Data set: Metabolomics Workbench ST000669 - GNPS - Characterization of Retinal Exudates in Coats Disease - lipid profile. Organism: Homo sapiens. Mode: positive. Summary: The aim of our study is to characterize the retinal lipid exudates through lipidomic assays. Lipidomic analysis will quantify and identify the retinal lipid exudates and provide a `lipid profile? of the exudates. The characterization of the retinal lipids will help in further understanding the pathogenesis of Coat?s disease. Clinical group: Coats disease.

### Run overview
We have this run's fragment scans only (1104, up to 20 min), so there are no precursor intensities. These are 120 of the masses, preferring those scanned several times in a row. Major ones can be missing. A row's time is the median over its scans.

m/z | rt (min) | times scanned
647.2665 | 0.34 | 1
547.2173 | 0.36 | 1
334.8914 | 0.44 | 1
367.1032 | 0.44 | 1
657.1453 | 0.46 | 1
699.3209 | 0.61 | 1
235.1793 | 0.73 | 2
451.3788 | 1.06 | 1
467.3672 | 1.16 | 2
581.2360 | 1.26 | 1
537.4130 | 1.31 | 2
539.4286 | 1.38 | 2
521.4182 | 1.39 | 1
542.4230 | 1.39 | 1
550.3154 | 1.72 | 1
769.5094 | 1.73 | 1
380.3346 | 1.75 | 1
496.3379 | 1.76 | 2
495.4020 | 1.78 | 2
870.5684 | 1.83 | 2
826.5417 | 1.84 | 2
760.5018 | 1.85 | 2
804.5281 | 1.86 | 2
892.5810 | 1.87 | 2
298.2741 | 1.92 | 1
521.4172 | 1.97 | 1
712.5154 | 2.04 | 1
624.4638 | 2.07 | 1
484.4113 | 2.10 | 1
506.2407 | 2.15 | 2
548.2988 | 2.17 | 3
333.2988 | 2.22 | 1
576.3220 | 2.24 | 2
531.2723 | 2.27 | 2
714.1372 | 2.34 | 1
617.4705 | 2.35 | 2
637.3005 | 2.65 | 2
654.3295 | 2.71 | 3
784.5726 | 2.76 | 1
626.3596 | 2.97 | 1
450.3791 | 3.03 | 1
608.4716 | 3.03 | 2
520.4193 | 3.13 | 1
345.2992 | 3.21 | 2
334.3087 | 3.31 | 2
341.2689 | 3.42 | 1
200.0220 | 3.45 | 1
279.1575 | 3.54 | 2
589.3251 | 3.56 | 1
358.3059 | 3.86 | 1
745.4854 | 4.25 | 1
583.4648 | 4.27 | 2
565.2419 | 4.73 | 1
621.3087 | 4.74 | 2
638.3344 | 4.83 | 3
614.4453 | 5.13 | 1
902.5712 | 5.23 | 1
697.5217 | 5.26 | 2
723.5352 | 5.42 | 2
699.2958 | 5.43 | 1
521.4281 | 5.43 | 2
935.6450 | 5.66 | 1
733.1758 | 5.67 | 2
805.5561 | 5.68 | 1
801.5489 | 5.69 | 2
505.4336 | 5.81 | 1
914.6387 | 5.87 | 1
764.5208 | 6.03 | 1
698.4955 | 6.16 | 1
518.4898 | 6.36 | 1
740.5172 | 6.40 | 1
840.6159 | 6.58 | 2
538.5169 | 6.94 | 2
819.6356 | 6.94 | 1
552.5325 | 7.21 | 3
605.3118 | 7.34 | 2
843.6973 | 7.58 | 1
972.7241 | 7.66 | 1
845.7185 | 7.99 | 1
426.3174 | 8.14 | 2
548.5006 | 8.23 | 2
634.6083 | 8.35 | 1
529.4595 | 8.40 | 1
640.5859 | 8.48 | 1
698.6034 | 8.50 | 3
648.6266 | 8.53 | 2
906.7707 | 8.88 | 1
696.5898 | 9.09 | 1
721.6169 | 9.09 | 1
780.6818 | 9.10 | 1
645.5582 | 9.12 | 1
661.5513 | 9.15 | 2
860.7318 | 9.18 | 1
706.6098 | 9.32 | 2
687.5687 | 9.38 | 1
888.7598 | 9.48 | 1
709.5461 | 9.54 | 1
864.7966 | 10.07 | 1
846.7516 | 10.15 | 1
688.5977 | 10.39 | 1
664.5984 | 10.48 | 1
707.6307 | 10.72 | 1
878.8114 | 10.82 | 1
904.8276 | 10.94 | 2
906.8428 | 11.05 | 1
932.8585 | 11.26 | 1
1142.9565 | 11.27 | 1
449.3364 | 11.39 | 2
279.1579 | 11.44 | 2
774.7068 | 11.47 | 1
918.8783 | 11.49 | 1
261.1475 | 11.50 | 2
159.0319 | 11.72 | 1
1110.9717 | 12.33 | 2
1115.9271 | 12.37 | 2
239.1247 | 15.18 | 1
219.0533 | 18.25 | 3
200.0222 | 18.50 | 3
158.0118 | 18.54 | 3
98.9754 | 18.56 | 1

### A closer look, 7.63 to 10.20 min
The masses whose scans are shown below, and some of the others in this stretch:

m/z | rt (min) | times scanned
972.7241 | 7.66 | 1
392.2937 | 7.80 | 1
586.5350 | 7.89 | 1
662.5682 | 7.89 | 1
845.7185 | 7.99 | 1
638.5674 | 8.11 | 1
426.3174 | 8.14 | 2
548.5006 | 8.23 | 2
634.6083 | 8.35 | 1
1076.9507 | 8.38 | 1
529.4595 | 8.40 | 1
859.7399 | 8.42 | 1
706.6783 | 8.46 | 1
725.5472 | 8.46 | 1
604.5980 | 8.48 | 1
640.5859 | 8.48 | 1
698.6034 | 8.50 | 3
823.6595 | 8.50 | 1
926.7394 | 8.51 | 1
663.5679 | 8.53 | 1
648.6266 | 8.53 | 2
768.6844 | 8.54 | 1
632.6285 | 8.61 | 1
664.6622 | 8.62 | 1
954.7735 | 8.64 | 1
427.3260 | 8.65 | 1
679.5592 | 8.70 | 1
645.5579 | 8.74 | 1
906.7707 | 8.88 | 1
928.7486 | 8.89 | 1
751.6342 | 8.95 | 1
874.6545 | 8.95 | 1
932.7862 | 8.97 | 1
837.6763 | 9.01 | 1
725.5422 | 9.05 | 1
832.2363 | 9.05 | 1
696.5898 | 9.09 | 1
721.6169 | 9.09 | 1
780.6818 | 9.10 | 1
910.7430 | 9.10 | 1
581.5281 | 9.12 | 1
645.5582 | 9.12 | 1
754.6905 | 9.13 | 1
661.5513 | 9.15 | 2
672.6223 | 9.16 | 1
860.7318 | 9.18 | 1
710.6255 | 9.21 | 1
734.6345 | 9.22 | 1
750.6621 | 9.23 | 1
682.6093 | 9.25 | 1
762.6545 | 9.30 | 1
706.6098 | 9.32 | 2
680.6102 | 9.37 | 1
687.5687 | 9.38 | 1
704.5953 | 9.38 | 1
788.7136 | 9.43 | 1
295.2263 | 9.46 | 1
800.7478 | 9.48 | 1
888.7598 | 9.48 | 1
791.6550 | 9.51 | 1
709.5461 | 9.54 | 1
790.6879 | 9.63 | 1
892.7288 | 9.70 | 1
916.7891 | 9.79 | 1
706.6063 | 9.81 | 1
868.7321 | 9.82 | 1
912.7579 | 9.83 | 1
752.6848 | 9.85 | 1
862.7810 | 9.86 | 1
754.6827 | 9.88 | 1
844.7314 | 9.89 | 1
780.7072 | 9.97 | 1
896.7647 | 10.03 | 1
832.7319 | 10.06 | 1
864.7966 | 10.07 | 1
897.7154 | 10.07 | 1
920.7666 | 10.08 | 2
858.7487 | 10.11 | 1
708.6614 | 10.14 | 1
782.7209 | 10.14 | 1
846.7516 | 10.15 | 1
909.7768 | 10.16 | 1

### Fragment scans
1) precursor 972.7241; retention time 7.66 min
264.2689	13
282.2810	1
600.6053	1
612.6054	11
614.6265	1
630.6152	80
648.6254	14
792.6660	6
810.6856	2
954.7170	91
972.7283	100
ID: Composition C54H102NO13+; not identified further. Class: Sphingolipids.
Peak assignments:
972.7283: C54H102NO13+ (precursor)
792.6660: C48H90NO7+
648.6254: C42H82NO3+
630.6152: C42H80NO2+
264.2689: C18H34N+

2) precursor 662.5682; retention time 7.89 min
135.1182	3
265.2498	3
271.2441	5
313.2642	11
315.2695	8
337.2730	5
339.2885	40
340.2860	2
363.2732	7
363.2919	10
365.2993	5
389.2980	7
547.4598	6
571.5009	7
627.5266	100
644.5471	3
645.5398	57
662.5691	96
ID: Composition C41H76NO5+; not identified further.

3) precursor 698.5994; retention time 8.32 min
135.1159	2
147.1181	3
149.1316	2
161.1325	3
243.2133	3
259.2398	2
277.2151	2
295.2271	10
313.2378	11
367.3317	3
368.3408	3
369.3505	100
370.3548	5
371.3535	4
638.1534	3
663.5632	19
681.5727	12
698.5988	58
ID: Neutral losses: H2O + NH3 to 663.5632. Tentative formulas, best first: C40H80N3O6+, score 0.39. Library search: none.

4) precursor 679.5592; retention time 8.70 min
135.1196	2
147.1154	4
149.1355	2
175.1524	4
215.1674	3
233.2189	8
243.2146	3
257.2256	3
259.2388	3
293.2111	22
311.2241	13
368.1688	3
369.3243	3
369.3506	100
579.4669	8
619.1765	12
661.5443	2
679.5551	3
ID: Best ion formula, uncertain: C45H75O4+. Class: Steroids and steroid derivatives. A better scan would help confirm this.
Peak assignments:
369.3506: C27H45+
311.2241: C18H31O4+
293.2111: C18H29O3+

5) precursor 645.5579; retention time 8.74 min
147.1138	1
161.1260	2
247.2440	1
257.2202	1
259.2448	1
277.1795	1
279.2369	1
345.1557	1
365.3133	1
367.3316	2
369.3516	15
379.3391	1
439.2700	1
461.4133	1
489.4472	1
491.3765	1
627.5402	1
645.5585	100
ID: Likely the lipid CE 18:4 (C45H72O2, [M+H]+).
Peak assignments:
645.5585: C45H73O2+ (precursor)
489.4472: C36H57+
461.4133: C34H53+
379.3391: C28H43+
369.3516: C27H45+
247.2440: C18H31+

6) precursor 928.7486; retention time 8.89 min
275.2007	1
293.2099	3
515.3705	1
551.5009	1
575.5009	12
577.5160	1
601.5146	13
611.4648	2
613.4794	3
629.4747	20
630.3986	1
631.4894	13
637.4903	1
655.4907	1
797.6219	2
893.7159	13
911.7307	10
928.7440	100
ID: Neutral losses: NH3 to 911.7307, H2O + NH3 to 893.7159. No confident formula. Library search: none.

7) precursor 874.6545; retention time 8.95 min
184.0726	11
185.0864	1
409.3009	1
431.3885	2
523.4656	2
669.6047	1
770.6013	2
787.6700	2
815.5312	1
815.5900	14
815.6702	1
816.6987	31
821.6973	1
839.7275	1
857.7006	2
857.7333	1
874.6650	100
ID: Best ion formula, uncertain: C52H93NO7P+.

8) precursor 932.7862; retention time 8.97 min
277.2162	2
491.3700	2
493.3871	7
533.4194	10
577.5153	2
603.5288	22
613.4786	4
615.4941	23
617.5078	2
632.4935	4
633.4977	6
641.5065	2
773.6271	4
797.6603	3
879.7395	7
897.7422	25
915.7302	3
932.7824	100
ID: No confident formula. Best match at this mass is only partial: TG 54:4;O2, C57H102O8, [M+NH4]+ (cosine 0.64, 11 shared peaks).

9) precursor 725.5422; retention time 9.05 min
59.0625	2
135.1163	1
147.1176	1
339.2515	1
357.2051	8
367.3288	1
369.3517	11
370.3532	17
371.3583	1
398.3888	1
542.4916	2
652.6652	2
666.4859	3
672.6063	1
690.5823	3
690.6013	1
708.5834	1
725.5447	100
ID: Best ion formula, uncertain: C47H74NaO4+. This ion alone may not settle the call.

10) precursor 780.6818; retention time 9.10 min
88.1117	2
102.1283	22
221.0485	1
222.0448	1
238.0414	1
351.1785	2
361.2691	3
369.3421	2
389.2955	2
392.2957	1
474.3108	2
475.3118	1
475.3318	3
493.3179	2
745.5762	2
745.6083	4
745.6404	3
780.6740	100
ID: By mass alone: 102.1283 C6H16N+, 88.1117 C5H14N+. No confident formula. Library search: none.

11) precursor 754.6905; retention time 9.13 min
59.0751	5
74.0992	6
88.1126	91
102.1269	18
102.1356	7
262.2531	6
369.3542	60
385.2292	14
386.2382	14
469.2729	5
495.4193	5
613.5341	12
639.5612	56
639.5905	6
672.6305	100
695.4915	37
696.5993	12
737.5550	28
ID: Best ion formula, uncertain: C46H92NO6+.
Peak assignments:
672.6305: C44H82NO3+
639.5905: C40H79O5+
639.5612: C39H75O6+
369.3542: C27H45+
262.2531: C18H32N+

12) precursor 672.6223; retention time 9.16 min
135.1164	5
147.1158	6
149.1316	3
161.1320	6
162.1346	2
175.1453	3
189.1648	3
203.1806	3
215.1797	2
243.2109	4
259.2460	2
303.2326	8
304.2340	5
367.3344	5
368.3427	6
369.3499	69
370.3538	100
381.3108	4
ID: Composition C42H83NNaO3+; not identified further. This ion alone may not settle the call.

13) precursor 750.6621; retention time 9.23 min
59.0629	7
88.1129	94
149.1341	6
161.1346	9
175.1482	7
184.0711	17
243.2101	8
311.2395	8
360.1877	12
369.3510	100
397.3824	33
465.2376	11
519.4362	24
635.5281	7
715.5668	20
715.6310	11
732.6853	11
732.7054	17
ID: Neutral losses: H2O + NH3 to 715.6310. By mass alone: 88.1129 C5H14N+. No confident formula. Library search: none.

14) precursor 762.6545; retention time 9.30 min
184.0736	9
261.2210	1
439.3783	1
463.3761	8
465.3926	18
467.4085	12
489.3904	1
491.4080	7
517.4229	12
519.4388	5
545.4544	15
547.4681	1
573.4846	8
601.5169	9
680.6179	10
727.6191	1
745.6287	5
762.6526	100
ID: Formula only (level 4): ion C47H88NO6+; adduct uncertain.
Peak assignments:
762.6526: C47H88NO6+ (precursor)
745.6287: C47H85O6+ (loss of NH3)
727.6191: C47H83O5+ (loss of H2O + NH3)
680.6179: C42H82NO5+ (loss of C5H6O)
601.5169: C39H69O4+
573.4846: C37H65O4+
547.4681: C35H63O4+
545.4544: C35H61O4+
519.4388: C33H59O4+
517.4229: C33H57O4+
491.4080: C31H55O4+
489.3904: C31H53O4+
467.4085: C29H55O4+
465.3926: C29H53O4+
463.3761: C29H51O4+
439.3783: C27H51O4+
261.2210: C18H29O+

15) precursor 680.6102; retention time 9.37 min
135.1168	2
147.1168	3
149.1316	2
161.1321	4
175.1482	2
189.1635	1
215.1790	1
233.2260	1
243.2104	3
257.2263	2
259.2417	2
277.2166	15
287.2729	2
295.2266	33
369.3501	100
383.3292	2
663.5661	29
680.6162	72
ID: Tentative formulas, best first: C42H82NO5+, score 0.20. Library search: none.

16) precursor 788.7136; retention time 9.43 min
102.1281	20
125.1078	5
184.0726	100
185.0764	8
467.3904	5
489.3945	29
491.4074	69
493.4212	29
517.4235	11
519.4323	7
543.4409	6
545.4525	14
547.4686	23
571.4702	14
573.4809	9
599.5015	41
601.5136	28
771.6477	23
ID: By mass alone: 125.1078 C7H13N2+, 102.1281 C6H16N+. No confident formula. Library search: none.

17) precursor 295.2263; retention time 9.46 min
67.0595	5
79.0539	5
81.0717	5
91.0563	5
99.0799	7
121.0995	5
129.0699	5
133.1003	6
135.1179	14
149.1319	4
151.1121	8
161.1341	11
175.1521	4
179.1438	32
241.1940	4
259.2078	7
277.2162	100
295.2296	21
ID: Composition C18H31O3+; not identified further.
Peak assignments:
295.2296: C18H31O3+ (precursor)
277.2162: C18H29O2+ (loss of H2O)
259.2078: C18H27O+ (loss of 2 H2O)
179.1438: C12H19O+
151.1121: C10H15O+
149.1319: C11H17+
135.1179: C10H15+
133.1003: C10H13+
129.0699: C10H9+
99.0799: C6H11O+
79.0539: C6H7+

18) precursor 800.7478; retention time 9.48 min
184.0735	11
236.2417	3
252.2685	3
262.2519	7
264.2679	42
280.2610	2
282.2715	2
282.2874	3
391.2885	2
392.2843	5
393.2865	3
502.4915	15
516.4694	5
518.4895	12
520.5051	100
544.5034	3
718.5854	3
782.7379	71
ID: Best ion formula, uncertain: C52H98NO4+.
Peak assignments:
782.7379: C52H96NO3+ (loss of H2O)
520.5051: C34H66NO2+
518.4895: C34H64NO2+
264.2679: C18H34N+
262.2519: C18H32N+
Possible structures for C52H97NO4 [M+H]+ (probability):
0.14 CCCCCC=CCC=CCCCCCCCC(=O)OCC(NC(=O)CCCCCCCCCCCCCCC)C(O)C=CCCCCCCCCCCCCC (in silico)
0.86 none of these

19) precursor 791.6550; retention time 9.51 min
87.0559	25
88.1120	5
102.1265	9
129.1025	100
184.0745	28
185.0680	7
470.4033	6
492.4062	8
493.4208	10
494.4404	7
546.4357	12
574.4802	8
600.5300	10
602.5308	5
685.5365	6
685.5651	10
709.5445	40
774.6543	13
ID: By mass alone: 88.1120 C5H14N+, 87.0559 C3H7N2O+. No confident formula. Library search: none.

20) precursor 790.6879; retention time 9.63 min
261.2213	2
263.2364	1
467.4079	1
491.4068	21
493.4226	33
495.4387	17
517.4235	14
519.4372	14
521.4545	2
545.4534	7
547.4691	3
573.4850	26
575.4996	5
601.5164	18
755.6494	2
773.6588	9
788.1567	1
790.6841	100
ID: Formula only (level 4): ion C49H92NO6+; adduct uncertain.
Peak assignments:
790.6841: C49H92NO6+ (precursor)
755.6494: C49H87O5+ (loss of H2O + NH3)
601.5164: C39H69O4+
575.4996: C37H67O4+
573.4850: C37H65O4+
547.4691: C35H63O4+
545.4534: C35H61O4+
521.4545: C33H61O4+
519.4372: C33H59O4+
517.4235: C33H57O4+
495.4387: C31H59O4+
493.4226: C31H57O4+
491.4068: C31H55O4+
261.2213: C18H29O+

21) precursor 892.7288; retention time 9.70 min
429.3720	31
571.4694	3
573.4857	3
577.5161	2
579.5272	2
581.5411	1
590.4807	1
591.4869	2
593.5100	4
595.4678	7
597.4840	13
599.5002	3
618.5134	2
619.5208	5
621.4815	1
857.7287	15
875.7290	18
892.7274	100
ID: Precursor ion composition C57H98NO6+; no structure assigned.
Peak assignments:
857.7287: C57H95NO4+•
619.5208: C38H69NO5+•
618.5134: C38H68NO5+
599.5002: C39H67O4+
597.4840: C39H65O4+
595.4678: C39H63O4+
593.5100: C37H69O5+
590.4807: C36H64NO5+
577.5161: C37H69O4+
573.4857: C37H65O4+
571.4694: C37H63O4+
429.3720: C29H49O2+

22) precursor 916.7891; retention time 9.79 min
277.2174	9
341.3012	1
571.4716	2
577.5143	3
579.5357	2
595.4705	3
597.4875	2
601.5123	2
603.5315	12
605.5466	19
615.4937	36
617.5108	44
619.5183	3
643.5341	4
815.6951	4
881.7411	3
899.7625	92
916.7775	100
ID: Composition C57H106NO7+; not identified further.

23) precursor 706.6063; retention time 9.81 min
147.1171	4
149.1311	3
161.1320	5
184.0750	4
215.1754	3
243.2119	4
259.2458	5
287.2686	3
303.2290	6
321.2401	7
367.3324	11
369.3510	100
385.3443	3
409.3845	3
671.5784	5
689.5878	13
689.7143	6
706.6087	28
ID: Lipid CE 20:4;O (C47H76O3, [M+NH4]+); chains and positions are not fixed.
Peak assignments:
706.6087: C47H80NO3+ (precursor)
689.5878: C47H77O3+ (loss of NH3)
671.5784: C47H75O2+ (loss of H2O + NH3)
369.3510: C27H45+
321.2401: C20H33O3+
184.0750: C12H10NO+
161.1320: C12H17+

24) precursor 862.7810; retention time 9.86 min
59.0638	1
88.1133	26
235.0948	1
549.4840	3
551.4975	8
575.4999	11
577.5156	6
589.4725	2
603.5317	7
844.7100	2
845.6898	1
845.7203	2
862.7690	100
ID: Composition C54H104NO6+; not identified further. Class: Glycerolipids.
Peak assignments:
603.5317: C39H71O4+
577.5156: C37H69O4+
575.4999: C37H67O4+
549.4840: C35H65O4+
235.0948: C13H15O4+

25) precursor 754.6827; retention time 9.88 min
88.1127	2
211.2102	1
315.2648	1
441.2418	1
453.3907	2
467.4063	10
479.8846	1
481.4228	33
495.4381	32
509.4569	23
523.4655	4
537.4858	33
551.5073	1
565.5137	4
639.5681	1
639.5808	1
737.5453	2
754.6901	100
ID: Best ion formula, uncertain: C46H92NO6+.
Peak assignments:
754.6901: C46H92NO6+ (precursor)
551.5073: C35H67O4+
537.4858: C34H65O4+
509.4569: C32H61O4+
495.4381: C31H59O4+
481.4228: C30H57O4+
467.4063: C29H55O4+
453.3907: C28H53O4+

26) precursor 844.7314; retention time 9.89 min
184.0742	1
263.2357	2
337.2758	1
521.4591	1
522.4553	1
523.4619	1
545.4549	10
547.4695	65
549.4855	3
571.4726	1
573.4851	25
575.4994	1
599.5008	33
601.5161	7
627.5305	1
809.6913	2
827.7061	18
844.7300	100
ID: The ion is best explained as C53H98NO6+.
Peak assignments:
844.7300: C53H98NO6+ (precursor)
601.5161: C39H69O4+
599.5008: C39H67O4+
573.4851: C37H65O4+
549.4855: C35H65O4+
547.4695: C35H63O4+
545.4549: C35H61O4+

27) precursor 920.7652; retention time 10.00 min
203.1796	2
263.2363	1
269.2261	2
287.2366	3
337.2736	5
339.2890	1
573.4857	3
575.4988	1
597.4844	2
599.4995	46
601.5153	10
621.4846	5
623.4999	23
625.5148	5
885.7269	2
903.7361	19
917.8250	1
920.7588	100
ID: Level 4: C59H102NO6+.
Peak assignments:
625.5148: C41H69O4+
623.4999: C41H67O4+
621.4846: C41H65O4+
601.5153: C39H69O4+
599.4995: C39H67O4+
573.4857: C37H65O4+
337.2736: C21H37O3+
287.2366: C20H31O+
269.2261: C20H29+
203.1796: C15H23+

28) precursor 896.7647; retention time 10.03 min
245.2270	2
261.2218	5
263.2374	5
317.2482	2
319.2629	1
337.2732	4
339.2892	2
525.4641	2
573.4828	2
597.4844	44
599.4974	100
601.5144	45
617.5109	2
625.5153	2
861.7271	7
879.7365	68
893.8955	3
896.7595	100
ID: Precursor ion composition C57H102NO6+; no structure assigned.
Peak assignments:
861.7271: C57H97O5+ (loss of H2O + NH3)
597.4844: C39H65O4+
337.2732: C21H37O3+
263.2374: C18H31O+
261.2218: C18H29O+

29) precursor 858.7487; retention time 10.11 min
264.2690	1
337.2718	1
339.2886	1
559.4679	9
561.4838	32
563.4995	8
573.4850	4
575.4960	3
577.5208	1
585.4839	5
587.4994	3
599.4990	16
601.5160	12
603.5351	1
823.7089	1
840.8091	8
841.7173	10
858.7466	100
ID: Formula only (level 4): ion C54H100NO6+; adduct uncertain.
Peak assignments:
858.7466: C54H100NO6+ (precursor)
601.5160: C39H69O4+
587.4994: C38H67O4+
585.4839: C38H65O4+
573.4850: C37H65O4+
563.4995: C36H67O4+
561.4838: C36H65O4+

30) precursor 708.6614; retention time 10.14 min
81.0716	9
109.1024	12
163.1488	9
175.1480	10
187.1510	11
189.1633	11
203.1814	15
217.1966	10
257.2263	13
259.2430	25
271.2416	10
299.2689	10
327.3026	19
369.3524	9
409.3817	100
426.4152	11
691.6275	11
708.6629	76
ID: Ion C48H86NO2+, likely [M+NH4]+ of C48H82O2; structure open.
Peak assignments:
708.6629: C48H86NO2+ (precursor)
409.3817: C30H49+
369.3524: C27H45+
327.3026: C24H39+
271.2416: C20H31+
259.2430: C19H31+
257.2263: C19H29+
217.1966: C16H25+
189.1633: C14H21+
175.1480: C13H19+
163.1488: C12H19+
109.1024: C8H13+

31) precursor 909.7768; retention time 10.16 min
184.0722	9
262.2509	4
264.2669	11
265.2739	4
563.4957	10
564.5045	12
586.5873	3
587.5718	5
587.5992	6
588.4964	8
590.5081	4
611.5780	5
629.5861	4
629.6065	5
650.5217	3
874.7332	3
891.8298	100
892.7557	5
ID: Composition C57H106NaO6+; not identified further. This ion alone may not settle the call.

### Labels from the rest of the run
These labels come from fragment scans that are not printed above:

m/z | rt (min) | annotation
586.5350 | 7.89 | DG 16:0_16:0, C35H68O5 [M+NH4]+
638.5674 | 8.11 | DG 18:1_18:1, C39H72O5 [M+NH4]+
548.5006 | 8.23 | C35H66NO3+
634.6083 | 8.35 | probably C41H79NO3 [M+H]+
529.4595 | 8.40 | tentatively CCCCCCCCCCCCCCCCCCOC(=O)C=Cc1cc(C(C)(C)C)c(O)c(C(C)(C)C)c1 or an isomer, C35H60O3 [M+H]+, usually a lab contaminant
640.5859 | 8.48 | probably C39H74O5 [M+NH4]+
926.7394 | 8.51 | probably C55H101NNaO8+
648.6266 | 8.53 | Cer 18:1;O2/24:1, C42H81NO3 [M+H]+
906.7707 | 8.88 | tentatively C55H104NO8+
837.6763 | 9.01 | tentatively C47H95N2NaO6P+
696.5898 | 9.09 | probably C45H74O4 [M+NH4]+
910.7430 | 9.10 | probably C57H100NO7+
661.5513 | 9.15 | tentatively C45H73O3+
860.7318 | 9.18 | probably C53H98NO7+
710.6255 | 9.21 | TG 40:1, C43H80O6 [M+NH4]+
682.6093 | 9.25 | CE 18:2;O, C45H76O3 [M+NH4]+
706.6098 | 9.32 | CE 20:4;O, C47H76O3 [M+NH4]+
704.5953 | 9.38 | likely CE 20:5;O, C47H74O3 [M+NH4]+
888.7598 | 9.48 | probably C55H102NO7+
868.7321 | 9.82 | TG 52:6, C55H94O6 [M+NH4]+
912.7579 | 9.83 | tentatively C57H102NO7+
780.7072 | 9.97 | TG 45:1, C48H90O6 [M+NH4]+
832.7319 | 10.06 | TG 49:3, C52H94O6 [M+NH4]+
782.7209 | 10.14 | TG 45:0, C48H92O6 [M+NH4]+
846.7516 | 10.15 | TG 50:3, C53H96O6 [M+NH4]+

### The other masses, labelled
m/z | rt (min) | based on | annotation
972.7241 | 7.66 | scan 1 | C54H102NO13+
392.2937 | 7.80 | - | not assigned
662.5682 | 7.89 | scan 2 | probably C41H76NO5+
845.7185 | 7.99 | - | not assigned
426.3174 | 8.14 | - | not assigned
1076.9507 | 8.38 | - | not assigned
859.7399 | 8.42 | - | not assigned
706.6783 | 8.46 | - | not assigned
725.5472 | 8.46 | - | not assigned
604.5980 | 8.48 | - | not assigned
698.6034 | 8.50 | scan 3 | not assigned
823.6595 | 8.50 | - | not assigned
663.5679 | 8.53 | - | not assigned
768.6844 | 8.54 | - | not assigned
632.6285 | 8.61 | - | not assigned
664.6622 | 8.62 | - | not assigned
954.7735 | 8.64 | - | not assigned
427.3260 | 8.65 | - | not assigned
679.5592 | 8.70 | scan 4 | tentatively C45H75O4+
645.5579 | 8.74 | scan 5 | likely CE 18:4, C45H72O2 [M+H]+
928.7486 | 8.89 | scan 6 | not assigned
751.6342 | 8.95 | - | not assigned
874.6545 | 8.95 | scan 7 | tentatively C52H93NO7P+
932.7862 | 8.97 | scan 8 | not assigned
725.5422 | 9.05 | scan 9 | tentatively C47H74NaO4+
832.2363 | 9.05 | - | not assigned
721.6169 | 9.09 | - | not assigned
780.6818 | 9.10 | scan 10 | not assigned
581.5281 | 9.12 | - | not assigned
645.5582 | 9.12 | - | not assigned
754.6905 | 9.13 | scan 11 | tentatively C46H92NO6+
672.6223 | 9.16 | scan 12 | probably C42H83NNaO3+
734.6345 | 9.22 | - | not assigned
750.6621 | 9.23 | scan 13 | not assigned
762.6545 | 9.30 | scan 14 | C47H88NO6+
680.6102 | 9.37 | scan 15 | not assigned
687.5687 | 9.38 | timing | probably [M+H]+ of the molecule that gives 704.5953 (likely CE 20:5;O)
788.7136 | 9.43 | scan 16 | not assigned
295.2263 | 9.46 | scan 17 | C18H31O3+
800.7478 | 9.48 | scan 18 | tentatively C52H98NO4+
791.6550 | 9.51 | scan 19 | not assigned
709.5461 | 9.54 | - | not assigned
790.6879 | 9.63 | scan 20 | C49H92NO6+
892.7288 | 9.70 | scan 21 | C57H98NO6+
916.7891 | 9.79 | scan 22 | probably C57H106NO7+
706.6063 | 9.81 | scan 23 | CE 20:4;O, C47H76O3 [M+NH4]+
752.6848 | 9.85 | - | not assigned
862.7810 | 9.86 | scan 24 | C54H104NO6+
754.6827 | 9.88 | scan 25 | tentatively C46H92NO6+
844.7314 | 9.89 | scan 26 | C53H98NO6+
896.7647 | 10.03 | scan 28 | C57H102NO6+
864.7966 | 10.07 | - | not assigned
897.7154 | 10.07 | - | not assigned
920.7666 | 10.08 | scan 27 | C59H102NO6+
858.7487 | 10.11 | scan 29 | C54H100NO6+
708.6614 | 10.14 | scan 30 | probably C48H82O2 [M+NH4]+
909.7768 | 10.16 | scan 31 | probably C57H106NaO6+

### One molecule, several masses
- At 9.38 min, 2 masses probably come from one molecule, likely CE 20:5;O (C47H74O3): 704.5953 [M+NH4]+ and 687.5687 [M+H]+.